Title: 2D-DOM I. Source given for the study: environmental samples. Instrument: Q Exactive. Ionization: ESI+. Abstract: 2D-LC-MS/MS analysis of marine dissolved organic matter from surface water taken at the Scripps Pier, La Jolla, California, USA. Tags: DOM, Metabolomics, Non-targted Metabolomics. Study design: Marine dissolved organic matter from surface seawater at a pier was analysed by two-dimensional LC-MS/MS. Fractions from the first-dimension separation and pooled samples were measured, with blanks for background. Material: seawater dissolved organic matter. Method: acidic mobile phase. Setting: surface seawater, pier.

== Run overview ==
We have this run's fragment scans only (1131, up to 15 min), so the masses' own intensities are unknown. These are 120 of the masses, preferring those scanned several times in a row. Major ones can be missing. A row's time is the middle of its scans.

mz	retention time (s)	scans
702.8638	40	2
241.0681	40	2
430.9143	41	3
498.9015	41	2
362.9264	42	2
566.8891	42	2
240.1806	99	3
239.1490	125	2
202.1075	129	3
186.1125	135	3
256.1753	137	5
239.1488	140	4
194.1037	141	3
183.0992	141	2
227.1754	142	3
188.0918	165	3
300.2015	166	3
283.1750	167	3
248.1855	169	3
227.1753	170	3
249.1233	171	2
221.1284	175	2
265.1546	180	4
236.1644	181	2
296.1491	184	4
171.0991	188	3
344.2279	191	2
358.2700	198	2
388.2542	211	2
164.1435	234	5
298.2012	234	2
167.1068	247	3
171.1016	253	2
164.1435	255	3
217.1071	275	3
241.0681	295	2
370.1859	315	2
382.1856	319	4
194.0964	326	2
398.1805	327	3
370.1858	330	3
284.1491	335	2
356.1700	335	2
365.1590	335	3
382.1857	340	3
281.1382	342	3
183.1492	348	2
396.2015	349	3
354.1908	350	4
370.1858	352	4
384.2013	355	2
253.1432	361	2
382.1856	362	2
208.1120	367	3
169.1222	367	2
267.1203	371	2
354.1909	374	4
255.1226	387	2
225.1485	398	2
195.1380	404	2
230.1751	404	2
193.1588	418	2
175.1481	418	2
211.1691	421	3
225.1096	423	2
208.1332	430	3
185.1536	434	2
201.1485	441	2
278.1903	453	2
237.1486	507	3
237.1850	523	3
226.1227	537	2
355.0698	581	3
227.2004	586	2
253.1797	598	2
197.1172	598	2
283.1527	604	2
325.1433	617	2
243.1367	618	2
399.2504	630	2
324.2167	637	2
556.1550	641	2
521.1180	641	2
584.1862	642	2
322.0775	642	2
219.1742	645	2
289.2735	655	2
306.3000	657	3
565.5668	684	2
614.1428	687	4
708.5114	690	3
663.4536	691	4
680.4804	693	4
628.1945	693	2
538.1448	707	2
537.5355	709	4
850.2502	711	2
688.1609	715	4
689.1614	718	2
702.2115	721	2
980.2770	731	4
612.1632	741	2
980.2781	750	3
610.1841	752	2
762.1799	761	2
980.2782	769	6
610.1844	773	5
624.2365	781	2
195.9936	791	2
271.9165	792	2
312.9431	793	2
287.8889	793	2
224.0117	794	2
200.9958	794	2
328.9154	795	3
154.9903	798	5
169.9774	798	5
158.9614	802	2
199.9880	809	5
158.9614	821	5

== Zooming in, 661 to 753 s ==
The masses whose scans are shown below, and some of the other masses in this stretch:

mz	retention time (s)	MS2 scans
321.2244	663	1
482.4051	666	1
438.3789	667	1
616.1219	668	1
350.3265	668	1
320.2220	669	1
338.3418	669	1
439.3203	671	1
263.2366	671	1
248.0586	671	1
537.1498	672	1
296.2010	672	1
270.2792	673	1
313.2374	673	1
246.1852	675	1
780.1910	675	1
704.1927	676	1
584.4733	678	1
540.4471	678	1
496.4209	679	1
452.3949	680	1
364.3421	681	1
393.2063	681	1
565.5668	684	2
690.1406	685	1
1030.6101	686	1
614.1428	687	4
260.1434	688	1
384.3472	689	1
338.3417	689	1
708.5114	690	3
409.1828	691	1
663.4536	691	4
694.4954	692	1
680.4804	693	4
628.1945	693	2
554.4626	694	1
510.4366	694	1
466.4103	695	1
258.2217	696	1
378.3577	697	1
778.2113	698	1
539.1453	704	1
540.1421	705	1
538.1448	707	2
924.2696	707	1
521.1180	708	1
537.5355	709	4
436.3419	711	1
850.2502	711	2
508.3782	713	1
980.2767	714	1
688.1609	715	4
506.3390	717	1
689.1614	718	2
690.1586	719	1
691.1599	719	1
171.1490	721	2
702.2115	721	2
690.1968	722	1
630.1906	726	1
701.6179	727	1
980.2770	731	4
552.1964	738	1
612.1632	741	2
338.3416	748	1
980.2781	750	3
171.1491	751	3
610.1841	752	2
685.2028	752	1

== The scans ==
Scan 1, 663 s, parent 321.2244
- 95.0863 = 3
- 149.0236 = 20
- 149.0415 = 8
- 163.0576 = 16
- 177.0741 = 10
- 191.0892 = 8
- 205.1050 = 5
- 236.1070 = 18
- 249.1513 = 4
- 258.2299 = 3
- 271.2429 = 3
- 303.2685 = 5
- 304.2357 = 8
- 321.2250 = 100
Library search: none. No formula scored well.

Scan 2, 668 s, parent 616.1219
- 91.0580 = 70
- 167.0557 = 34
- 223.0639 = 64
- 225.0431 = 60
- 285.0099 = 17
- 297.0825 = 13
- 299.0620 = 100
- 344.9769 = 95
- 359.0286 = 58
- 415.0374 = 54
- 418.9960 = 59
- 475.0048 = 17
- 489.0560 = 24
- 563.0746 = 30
Reads as siloxane background ion. Confidence 0.95.

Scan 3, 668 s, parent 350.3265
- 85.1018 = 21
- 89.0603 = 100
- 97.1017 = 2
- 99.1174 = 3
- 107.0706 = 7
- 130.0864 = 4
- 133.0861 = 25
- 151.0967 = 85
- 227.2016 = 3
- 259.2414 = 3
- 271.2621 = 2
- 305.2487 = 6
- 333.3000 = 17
[M+NH4]+ of C19H40O4; a weak lead is 2-[2-(2-tridecoxyethoxy)ethoxy]ethanol, CCCCCCCCCCCCCOCCOCCOCCO or something close to it. Confidence 0.55. Likely class: Organooxygen compounds.
Peak assignments:
- 333.3000 = C19H41O4+ (NH3 lost)
- 151.0967 = C6H15O4+
- 107.0706 = C4H11O3+
- 85.1018 = C6H13+

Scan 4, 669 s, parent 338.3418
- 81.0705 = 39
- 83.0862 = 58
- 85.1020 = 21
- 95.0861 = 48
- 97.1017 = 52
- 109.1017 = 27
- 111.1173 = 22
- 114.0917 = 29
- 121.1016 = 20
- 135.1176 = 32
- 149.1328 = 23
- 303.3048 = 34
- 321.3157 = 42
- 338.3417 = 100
Likely formula C22H43NO ([M+H]+, ion C22H44NO+). Confidence 0.97. Likely class: Fatty Acyls.
Peak assignments:
- 338.3417 = precursor
- 321.3157 = C22H41O+ (NH3 lost)
- 303.3048 = C22H39+ (H2O + NH3 lost)
- 149.1328 = C11H17+
- 135.1176 = C10H15+
- 121.1016 = C9H13+
- 114.0917 = C6H12NO+
- 111.1173 = C8H15+
- 109.1017 = C8H13+
- 97.1017 = C7H13+
- 95.0861 = C7H11+
- 85.1020 = C6H13+
- 83.0862 = C6H11+
- 81.0705 = C6H9+

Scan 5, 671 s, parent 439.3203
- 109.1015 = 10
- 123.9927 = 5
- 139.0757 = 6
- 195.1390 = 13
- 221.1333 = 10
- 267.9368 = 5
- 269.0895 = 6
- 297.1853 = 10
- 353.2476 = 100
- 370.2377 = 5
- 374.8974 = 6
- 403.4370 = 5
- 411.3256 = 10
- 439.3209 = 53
Tentative composition C29H43O3+. Confidence 0.70.
Peak assignments:
- 439.3209 = precursor
- 411.3256 = C28H43O2+ (CO lost)
- 353.2476 = C24H33O2+ (C5H10O lost)
- 297.1853 = C20H25O2+
- 221.1333 = C17H17+
- 195.1390 = C12H19O2+
- 139.0757 = C8H11O2+
- 109.1015 = C8H13+

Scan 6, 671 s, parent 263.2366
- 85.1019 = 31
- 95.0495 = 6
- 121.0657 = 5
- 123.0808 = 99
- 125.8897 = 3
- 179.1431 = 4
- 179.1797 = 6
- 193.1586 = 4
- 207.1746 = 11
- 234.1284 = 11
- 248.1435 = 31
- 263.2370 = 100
Tentative composition C18H31O+. Confidence 0.58.
Peak assignments:
- 263.2370 = precursor
- 207.1746 = C14H23O+ (C4H8 lost)
- 193.1586 = C13H21O+ (C5H10 lost)
- 179.1797 = C13H23+ (C5H8O lost)
- 179.1431 = C12H19O+ (C6H12 lost)
- 123.0808 = C8H11O+
- 121.0657 = C8H9O+
- 95.0495 = C6H7O+
- 85.1019 = C6H13+

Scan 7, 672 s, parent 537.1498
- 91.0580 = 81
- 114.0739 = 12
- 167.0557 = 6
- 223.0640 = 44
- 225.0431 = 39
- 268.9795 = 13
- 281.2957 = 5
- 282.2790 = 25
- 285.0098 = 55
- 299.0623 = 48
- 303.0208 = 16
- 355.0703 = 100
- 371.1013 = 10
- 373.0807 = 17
Reads as siloxane background ion. Confidence 0.95.

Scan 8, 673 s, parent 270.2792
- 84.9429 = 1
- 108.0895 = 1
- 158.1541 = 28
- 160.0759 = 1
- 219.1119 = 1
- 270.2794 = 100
Likely formula C17H35NO ([M+H]+, ion C17H36NO+). Confidence 0.82.
Peak assignments:
- 270.2794 = precursor
- 158.1541 = C9H20NO+

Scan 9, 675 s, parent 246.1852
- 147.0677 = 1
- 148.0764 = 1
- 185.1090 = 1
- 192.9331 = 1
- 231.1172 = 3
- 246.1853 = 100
Tentative composition C16H24NO+.

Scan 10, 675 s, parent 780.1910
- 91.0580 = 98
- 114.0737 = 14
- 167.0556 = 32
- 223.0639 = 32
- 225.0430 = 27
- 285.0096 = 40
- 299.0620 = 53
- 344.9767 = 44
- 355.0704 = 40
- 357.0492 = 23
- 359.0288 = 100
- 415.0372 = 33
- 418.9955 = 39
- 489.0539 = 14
Reads as siloxane background ion. Confidence 0.95.

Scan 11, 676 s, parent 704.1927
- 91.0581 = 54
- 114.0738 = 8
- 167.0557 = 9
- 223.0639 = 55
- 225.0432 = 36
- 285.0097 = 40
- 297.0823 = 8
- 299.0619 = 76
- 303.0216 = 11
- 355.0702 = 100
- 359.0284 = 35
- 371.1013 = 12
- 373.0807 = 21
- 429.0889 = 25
Reads as siloxane background ion. Confidence 0.95.

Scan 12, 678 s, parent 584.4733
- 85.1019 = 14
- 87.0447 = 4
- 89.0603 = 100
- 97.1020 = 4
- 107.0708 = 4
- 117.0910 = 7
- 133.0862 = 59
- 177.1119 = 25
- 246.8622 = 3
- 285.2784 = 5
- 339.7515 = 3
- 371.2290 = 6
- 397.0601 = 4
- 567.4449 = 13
[M+NH4]+ of C30H62O9; a weak lead is CCCCCCCCCCCCCCOCCOCCOCCOCCOCCOCCOCCOCCO or something close to it. Confidence 0.64. Likely class: Organooxygen compounds.
Peak assignments:
- 371.2290 = C16H35O9+
- 177.1119 = C8H17O4+
- 133.0862 = C6H13O3+
- 117.0910 = C6H13O2+
- 97.1020 = C7H13+
- 89.0603 = C4H9O2+
- 85.1019 = C6H13+

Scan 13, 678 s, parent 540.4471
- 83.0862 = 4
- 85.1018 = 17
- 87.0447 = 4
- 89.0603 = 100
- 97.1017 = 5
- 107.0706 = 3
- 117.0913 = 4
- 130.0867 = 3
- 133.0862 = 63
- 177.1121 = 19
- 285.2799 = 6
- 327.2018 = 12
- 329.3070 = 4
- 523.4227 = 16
[M+NH4]+ of C28H58O8; a weak lead is CCCCCCCCCCCCCCOCCOCCOCCOCCOCCOCCOCCO or something close to it. Confidence 0.52. Likely class: Organooxygen compounds.
Peak assignments:
- 523.4227 = C28H59O8+ (NH3 lost)
- 327.2018 = C14H31O8+
- 285.2799 = C18H37O2+
- 97.1017 = C7H13+
- 87.0447 = C4H7O2+
- 85.1018 = C6H13+

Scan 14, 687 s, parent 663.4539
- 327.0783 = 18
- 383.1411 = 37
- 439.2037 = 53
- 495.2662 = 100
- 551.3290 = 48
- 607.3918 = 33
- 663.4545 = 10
Tris(2,4-di-tert-butylphenyl)phosphate, C42H63O4P, [M+H]+, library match (level 2). SMILES CC(C)(C)c1ccc(OP(=O)(Oc2ccc(C(C)(C)C)cc2C(C)(C)C)Oc2ccc(C(C)(C)C)cc2C(C)(C)C)c(C(C)(C)C)c1. (Organic acids and derivatives / Organic phosphoric acids and derivatives).
Peak assignments:
- 663.4545 = precursor
- 607.3918 = C38H56O4P+ (C4H8 lost)
- 551.3290 = C34H48O4P+
- 495.2662 = C30H40O4P+
- 439.2037 = C26H32O4P+
- 383.1411 = C22H24O4P+

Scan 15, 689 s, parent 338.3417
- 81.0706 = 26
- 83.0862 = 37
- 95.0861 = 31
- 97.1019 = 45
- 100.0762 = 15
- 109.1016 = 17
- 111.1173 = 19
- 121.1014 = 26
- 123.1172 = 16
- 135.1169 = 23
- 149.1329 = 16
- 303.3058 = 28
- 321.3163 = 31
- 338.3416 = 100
The ion is C22H44NO+. Confidence 1.00. Likely class: Fatty Acyls.
Peak assignments:
- 338.3416 = precursor
- 321.3163 = C22H41O+ (NH3 lost)
- 303.3058 = C22H39+ (H2O + NH3 lost)
- 149.1329 = C11H17+
- 135.1169 = C10H15+
- 123.1172 = C9H15+
- 121.1014 = C9H13+
- 111.1173 = C8H15+
- 109.1016 = C8H13+
- 100.0762 = C5H10NO+
- 97.1019 = C7H13+
- 95.0861 = C7H11+
- 83.0862 = C6H11+
- 81.0706 = C6H9+

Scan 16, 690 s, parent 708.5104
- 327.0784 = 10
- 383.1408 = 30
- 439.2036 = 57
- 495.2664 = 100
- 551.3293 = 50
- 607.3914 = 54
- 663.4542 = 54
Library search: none. Candidate ion formulas, none certain: C46H66N3O3+ 0.09. Mass differences fit C2H7N to 663.4542.

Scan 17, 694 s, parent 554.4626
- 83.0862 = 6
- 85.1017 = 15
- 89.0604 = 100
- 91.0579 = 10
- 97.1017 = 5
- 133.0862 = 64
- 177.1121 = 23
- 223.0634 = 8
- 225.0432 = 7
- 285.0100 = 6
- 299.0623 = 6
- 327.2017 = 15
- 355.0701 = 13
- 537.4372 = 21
[M+NH4]+ of C29H60O8; a weak lead is CCCCCCCCCCCCCCCOCCOCCOCCOCCOCCOCCOCCO or something close to it. Confidence 0.51. Likely class: Organooxygen compounds.
Peak assignments:
- 537.4372 = C29H61O8+ (NH3 lost)
- 327.2017 = C14H31O8+
- 97.1017 = C7H13+
- 85.1017 = C6H13+
- 83.0862 = C6H11+
Structure candidates for C29H60O8 [M+NH4]+, most likely first:
- 42% CCCCCCCCCCCCCCCOCCOCCOCCOCCOCCOCCOCCO
- 58% something else

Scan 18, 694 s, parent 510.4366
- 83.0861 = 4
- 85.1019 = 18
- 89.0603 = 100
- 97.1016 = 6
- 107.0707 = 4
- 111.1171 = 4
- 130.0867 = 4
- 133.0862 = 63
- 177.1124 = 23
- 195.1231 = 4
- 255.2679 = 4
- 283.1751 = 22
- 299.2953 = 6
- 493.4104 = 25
[M+NH4]+ of C27H56O7; a weak lead is CCCCCCCCCCCCCCCOCCOCCOCCOCCOCCOCCO or something close to it. Confidence 0.50. Likely class: Organooxygen compounds.
Peak assignments:
- 493.4104 = C27H57O7+ (NH3 lost)
- 283.1751 = C12H27O7+
- 111.1171 = C8H15+
- 107.0707 = C4H11O3+
- 97.1016 = C7H13+
- 85.1019 = C6H13+
- 83.0861 = C6H11+

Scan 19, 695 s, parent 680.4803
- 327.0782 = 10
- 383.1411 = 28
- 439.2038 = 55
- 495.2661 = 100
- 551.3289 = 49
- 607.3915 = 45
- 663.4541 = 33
Elutes with scan 14, and the two masses fit one molecule, C42H63O4P, as [M+H]+ there and [M+NH4]+ here. [M+NH4]+ of C42H63O4P, probably Tris(2,4-di-tert-butylphenyl)phosphate, CC(C)(C)c1ccc(OP(=O)(Oc2ccc(C(C)(C)C)cc2C(C)(C)C)Oc2ccc(C(C)(C)C)cc2C(C)(C)C)c(C(C)(C)C)c1. Confidence 0.84. Likely class: Organic phosphoric acids and derivatives.
Peak assignments:
- 663.4541 = C42H64O4P+ (NH3 lost)
- 607.3915 = C38H56O4P+ (C4H11N lost)
- 551.3289 = C34H48O4P+
- 495.2661 = C30H40O4P+
- 439.2038 = C26H32O4P+
- 383.1411 = C22H24O4P+
- 327.0782 = C18H16O4P+
Structure candidates for C42H63O4P [M+NH4]+, most likely first:
- 84% Tris(2,4-di-tert-butylphenyl)phosphate, CC(C)(C)c1ccc(OP(=O)(Oc2ccc(C(C)(C)C)cc2C(C)(C)C)Oc2ccc(C(C)(C)C)cc2C(C)(C)C)c(C(C)(C)C)c1
- 16% something else

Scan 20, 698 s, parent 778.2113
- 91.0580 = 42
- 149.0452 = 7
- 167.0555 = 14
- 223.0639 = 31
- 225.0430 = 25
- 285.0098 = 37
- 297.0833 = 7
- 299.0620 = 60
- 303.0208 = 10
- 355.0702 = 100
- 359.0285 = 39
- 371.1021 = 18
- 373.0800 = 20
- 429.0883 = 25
Reads as siloxane background ion. Confidence 0.95.

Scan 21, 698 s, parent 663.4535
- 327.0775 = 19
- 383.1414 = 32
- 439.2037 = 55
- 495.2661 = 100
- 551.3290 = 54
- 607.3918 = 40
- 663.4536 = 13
C42H63O4P, seen as [M+H]+. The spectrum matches Tris(2,4-di-tert-butylphenyl)phosphate, c1c(C(C)(C)C)ccc(OP(=O)(Oc2ccc(C(C)(C)C)cc2C(C)(C)C)Oc2ccc(C(C)(C)C)cc2C(C)(C)C)c1C(C)(C)C (MSI level 2). Belongs to Organic acids and derivatives > Organic phosphoric acids and derivatives.
Peak assignments:
- 663.4536 = precursor
- 607.3918 = C38H56O4P+ (C4H8 lost)
- 551.3290 = C34H48O4P+
- 495.2661 = C30H40O4P+
- 439.2037 = C26H32O4P+
- 383.1414 = C22H24O4P+

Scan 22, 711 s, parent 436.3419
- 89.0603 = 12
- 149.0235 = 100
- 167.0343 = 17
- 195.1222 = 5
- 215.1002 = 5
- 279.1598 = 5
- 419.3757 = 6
Likely formula C26H42O4 ([M+NH4]+, ion C26H46NO4+). Confidence 0.81. Likely class: Benzene and substituted derivatives.
Peak assignments:
- 279.1598 = C16H23O4+
- 167.0343 = C8H7O4+
- 149.0235 = C8H5O3+
Structure candidates for C26H42O4 [M+NH4]+, most likely first:
- 10% Dinonyl phthalate, CCCCCCCCCOC(=O)c1ccccc1C(=O)OCCCCCCCCC
- 3% dinonan-2-yl benzene-1,3-dicarboxylate, CCCCCCCC(C)OC(=O)c1cccc(C(=O)OC(C)CCCCCCC)c1
- 3% Di(2,6-dimethyl-4-heptyl) phthalate, CC(C)CC(CC(C)C)OC(=O)c1ccccc1C(=O)OC(CC(C)C)CC(C)C
- 84% something else

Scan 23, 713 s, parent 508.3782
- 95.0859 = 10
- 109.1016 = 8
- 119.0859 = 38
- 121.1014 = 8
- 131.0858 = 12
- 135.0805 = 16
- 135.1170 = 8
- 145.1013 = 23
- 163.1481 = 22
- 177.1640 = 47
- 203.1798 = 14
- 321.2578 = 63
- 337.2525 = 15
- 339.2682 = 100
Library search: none. Candidate ion formulas, none certain: C33H50NO3+ 0.90. If right, neutral C33H49NO3, [M+H]+. Assuming C33H50NO3+: assigned product ions: 339.2682 C24H35O+, 337.2525 C24H33O+, 321.2578 C24H33+, 203.1798 C15H23+, 177.1640 C13H21+, 163.1481 C12H19+, 145.1013 C11H13+, 135.1170 C10H15+, 135.0805 C9H11O+, 131.0858 C10H11+, 121.1014 C9H13+, 119.0859 C9H11+, 109.1016 C8H13+, 95.0859 C7H11+.

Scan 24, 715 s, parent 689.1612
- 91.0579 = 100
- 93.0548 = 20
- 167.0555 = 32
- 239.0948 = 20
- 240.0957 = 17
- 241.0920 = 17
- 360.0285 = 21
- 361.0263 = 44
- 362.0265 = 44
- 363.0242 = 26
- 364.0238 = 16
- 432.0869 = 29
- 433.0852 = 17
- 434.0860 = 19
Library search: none. No formula scored well. Low-mass fragments fit 93.0548 C3H9O3+.

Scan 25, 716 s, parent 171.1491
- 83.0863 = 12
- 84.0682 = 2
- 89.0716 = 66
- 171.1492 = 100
Likely formula C9H18N2O ([M+H]+, ion C9H19N2O+). Confidence 0.96.
Peak assignments:
- 171.1492 = precursor
- 89.0716 = C3H9N2O+ (C6H10 lost)
- 83.0863 = C6H11+ (C3H8N2O lost)

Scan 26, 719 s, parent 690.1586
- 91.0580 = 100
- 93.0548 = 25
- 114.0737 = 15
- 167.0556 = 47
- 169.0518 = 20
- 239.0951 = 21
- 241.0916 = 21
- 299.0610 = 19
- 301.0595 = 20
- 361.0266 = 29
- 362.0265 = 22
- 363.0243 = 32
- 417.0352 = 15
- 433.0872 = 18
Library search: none. No formula scored well. Low-mass fragments fit 169.0518 C9H5N4+, 93.0548 C3H9O3+.

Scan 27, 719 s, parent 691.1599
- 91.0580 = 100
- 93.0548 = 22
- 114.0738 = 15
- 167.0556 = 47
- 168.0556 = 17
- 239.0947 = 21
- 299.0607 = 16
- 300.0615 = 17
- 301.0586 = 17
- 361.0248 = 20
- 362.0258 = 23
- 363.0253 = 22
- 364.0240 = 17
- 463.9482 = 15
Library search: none. No formula scored well. Low-mass fragments fit 168.0556 C10H6N3+, 93.0548 C3H9O3+.

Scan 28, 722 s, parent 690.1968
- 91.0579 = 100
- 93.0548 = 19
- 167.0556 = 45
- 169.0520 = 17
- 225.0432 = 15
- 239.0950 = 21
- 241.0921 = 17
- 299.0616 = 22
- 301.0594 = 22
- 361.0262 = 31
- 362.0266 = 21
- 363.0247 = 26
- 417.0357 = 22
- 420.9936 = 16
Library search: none. No formula scored well. Low-mass fragments fit 93.0548 C3H9O3+.

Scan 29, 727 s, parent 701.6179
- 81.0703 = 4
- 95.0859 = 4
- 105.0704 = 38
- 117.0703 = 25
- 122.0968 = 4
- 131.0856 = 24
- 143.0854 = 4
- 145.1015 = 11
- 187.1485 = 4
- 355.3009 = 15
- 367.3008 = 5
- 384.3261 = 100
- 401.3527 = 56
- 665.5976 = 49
[M+H]+ of C44H80N2O4; a weak lead is CCCCCCC(O)CCCCCCCCCCC(=O)NCc1cccc(CNC(=O)CCCCCCCCCCC(O)CCCCCC)c1 or something close to it. Confidence 0.53. Likely class: Fatty Acyls.
Peak assignments:
- 401.3527 = C26H45N2O+
- 384.3261 = C26H42NO+
- 367.3008 = C26H39O+
- 355.3009 = C25H39O+
- 187.1485 = C14H19+
- 145.1015 = C11H13+
- 131.0856 = C10H11+
- 117.0703 = C9H9+
- 105.0704 = C8H9+

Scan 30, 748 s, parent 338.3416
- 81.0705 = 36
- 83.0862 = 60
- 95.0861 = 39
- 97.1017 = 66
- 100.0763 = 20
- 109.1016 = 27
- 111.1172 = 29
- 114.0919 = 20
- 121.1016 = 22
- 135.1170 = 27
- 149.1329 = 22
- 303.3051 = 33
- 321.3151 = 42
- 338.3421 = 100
Likely formula C22H43NO ([M+H]+, ion C22H44NO+). Confidence 0.98. Likely class: Fatty Acyls.
Peak assignments:
- 338.3421 = precursor
- 321.3151 = C22H41O+ (NH3 lost)
- 303.3051 = C22H39+ (H2O + NH3 lost)
- 149.1329 = C11H17+
- 135.1170 = C10H15+
- 121.1016 = C9H13+
- 114.0919 = C6H12NO+
- 111.1172 = C8H15+
- 109.1016 = C8H13+
- 100.0763 = C5H10NO+
- 97.1017 = C7H13+
- 95.0861 = C7H11+
- 83.0862 = C6H11+
- 81.0705 = C6H9+

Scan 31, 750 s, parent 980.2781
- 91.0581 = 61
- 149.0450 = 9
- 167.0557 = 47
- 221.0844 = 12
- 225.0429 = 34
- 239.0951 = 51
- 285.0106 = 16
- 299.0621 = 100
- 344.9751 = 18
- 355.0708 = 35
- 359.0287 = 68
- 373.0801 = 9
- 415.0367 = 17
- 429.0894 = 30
Reads as siloxane background ion. Confidence 0.95.

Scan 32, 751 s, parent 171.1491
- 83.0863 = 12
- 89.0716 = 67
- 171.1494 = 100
Likely formula C9H18N2O ([M+H]+, ion C9H19N2O+). Confidence 0.93.
Peak assignments:
- 171.1494 = precursor
- 89.0716 = C3H9N2O+ (C6H10 lost)
- 83.0863 = C6H11+ (C3H8N2O lost)
Structure candidates for C9H18N2O [M+H]+, most likely first:
- 4% 2-amino-N-cyclohexylpropanamide, CC(N)C(=O)NC1CCCCC1
- 4% 2-(methylamino)-N-(1-methylcyclopentyl)acetamide, CNCC(=O)NC1(C)CCCC1
- 4% 1-Cyclohexyl-3-ethylurea, CCNC(=O)NC1CCCCC1
- 88% something else

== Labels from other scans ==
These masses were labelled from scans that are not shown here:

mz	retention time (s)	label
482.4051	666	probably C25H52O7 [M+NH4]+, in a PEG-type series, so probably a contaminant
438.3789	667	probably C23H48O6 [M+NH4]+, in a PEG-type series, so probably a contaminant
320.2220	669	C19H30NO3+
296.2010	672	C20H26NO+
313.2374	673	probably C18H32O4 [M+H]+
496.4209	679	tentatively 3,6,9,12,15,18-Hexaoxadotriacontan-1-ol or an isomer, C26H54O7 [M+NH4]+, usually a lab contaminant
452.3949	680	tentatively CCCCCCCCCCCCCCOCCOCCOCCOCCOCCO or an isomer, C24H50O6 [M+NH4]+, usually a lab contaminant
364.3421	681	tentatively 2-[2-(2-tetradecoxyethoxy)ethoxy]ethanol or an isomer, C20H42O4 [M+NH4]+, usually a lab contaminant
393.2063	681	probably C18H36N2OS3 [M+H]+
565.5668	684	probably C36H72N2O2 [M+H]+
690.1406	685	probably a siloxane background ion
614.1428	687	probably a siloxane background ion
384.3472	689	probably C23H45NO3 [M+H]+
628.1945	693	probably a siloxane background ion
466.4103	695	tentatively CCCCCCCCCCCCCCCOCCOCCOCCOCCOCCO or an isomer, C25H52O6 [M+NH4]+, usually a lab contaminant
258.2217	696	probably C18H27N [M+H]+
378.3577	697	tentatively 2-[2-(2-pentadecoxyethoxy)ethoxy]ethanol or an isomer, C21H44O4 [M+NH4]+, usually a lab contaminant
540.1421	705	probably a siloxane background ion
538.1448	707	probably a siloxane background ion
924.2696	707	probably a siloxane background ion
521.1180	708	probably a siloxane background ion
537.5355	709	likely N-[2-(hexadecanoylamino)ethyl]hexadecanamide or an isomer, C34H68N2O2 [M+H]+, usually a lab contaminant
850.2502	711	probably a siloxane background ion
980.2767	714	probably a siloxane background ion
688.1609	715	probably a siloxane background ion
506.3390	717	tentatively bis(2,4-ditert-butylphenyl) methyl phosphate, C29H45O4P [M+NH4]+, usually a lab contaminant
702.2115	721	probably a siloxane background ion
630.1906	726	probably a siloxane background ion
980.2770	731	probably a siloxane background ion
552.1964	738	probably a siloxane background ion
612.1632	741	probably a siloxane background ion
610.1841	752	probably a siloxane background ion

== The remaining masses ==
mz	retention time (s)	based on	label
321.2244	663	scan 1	not assigned
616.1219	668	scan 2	probably a siloxane background ion
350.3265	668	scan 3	tentatively 2-[2-(2-tridecoxyethoxy)ethoxy]ethanol or an isomer, C19H40O4 [M+NH4]+, usually a lab contaminant
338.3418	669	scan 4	probably C22H43NO [M+H]+
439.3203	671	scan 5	tentatively C29H43O3+
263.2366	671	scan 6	tentatively C18H31O+
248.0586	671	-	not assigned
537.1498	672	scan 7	probably a siloxane background ion
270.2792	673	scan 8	probably C17H35NO [M+H]+
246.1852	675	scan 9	tentatively C16H24NO+
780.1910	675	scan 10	probably a siloxane background ion
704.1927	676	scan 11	probably a siloxane background ion
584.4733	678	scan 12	tentatively CCCCCCCCCCCCCCOCCOCCOCCOCCOCCOCCOCCOCCO or an isomer, C30H62O9 [M+NH4]+, usually a lab contaminant
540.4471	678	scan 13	tentatively CCCCCCCCCCCCCCOCCOCCOCCOCCOCCOCCOCCO or an isomer, C28H58O8 [M+NH4]+, usually a lab contaminant
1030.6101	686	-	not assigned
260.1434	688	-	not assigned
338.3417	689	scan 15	C22H44NO+
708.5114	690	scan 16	not assigned
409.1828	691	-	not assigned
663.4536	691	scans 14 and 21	putatively Tris(2,4-di-tert-butylphenyl)phosphate, C42H63O4P [M+H]+, usually a lab contaminant
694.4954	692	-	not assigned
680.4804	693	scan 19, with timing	probably [M+NH4]+ of the molecule that gives 663.4536 (putatively Tris(2,4-di-tert-butylphenyl)phosphate), usually a lab contaminant
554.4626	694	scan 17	tentatively CCCCCCCCCCCCCCCOCCOCCOCCOCCOCCOCCOCCO or an isomer, C29H60O8 [M+NH4]+, usually a lab contaminant
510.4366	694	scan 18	tentatively CCCCCCCCCCCCCCCOCCOCCOCCOCCOCCOCCO or an isomer, C27H56O7 [M+NH4]+, usually a lab contaminant
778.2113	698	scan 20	probably a siloxane background ion
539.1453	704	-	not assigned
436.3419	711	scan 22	probably C26H42O4 [M+NH4]+
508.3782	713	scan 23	not assigned
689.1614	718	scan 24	not assigned
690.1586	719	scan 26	not assigned
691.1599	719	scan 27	not assigned
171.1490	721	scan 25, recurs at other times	probably C9H18N2O [M+H]+ (perhaps background, or a peak's tail)
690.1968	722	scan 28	not assigned
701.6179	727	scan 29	tentatively CCCCCCC(O)CCCCCCCCCCC(=O)NCc1cccc(CNC(=O)CCCCCCCCCCC(O)CCCCCC)c1 or an isomer, C44H80N2O4 [M+H]+, usually a lab contaminant
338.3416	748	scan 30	probably C22H43NO [M+H]+
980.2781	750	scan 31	probably a siloxane background ion
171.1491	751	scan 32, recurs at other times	probably C9H18N2O [M+H]+ (perhaps background, or a peak's tail)
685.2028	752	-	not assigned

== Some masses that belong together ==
- At 691 s, 2 masses probably come from one molecule, putatively Tris(2,4-di-tert-butylphenyl)phosphate (C42H63O4P), usually a lab contaminant: 663.4536 [M+H]+ and 680.4804 [M+NH4]+.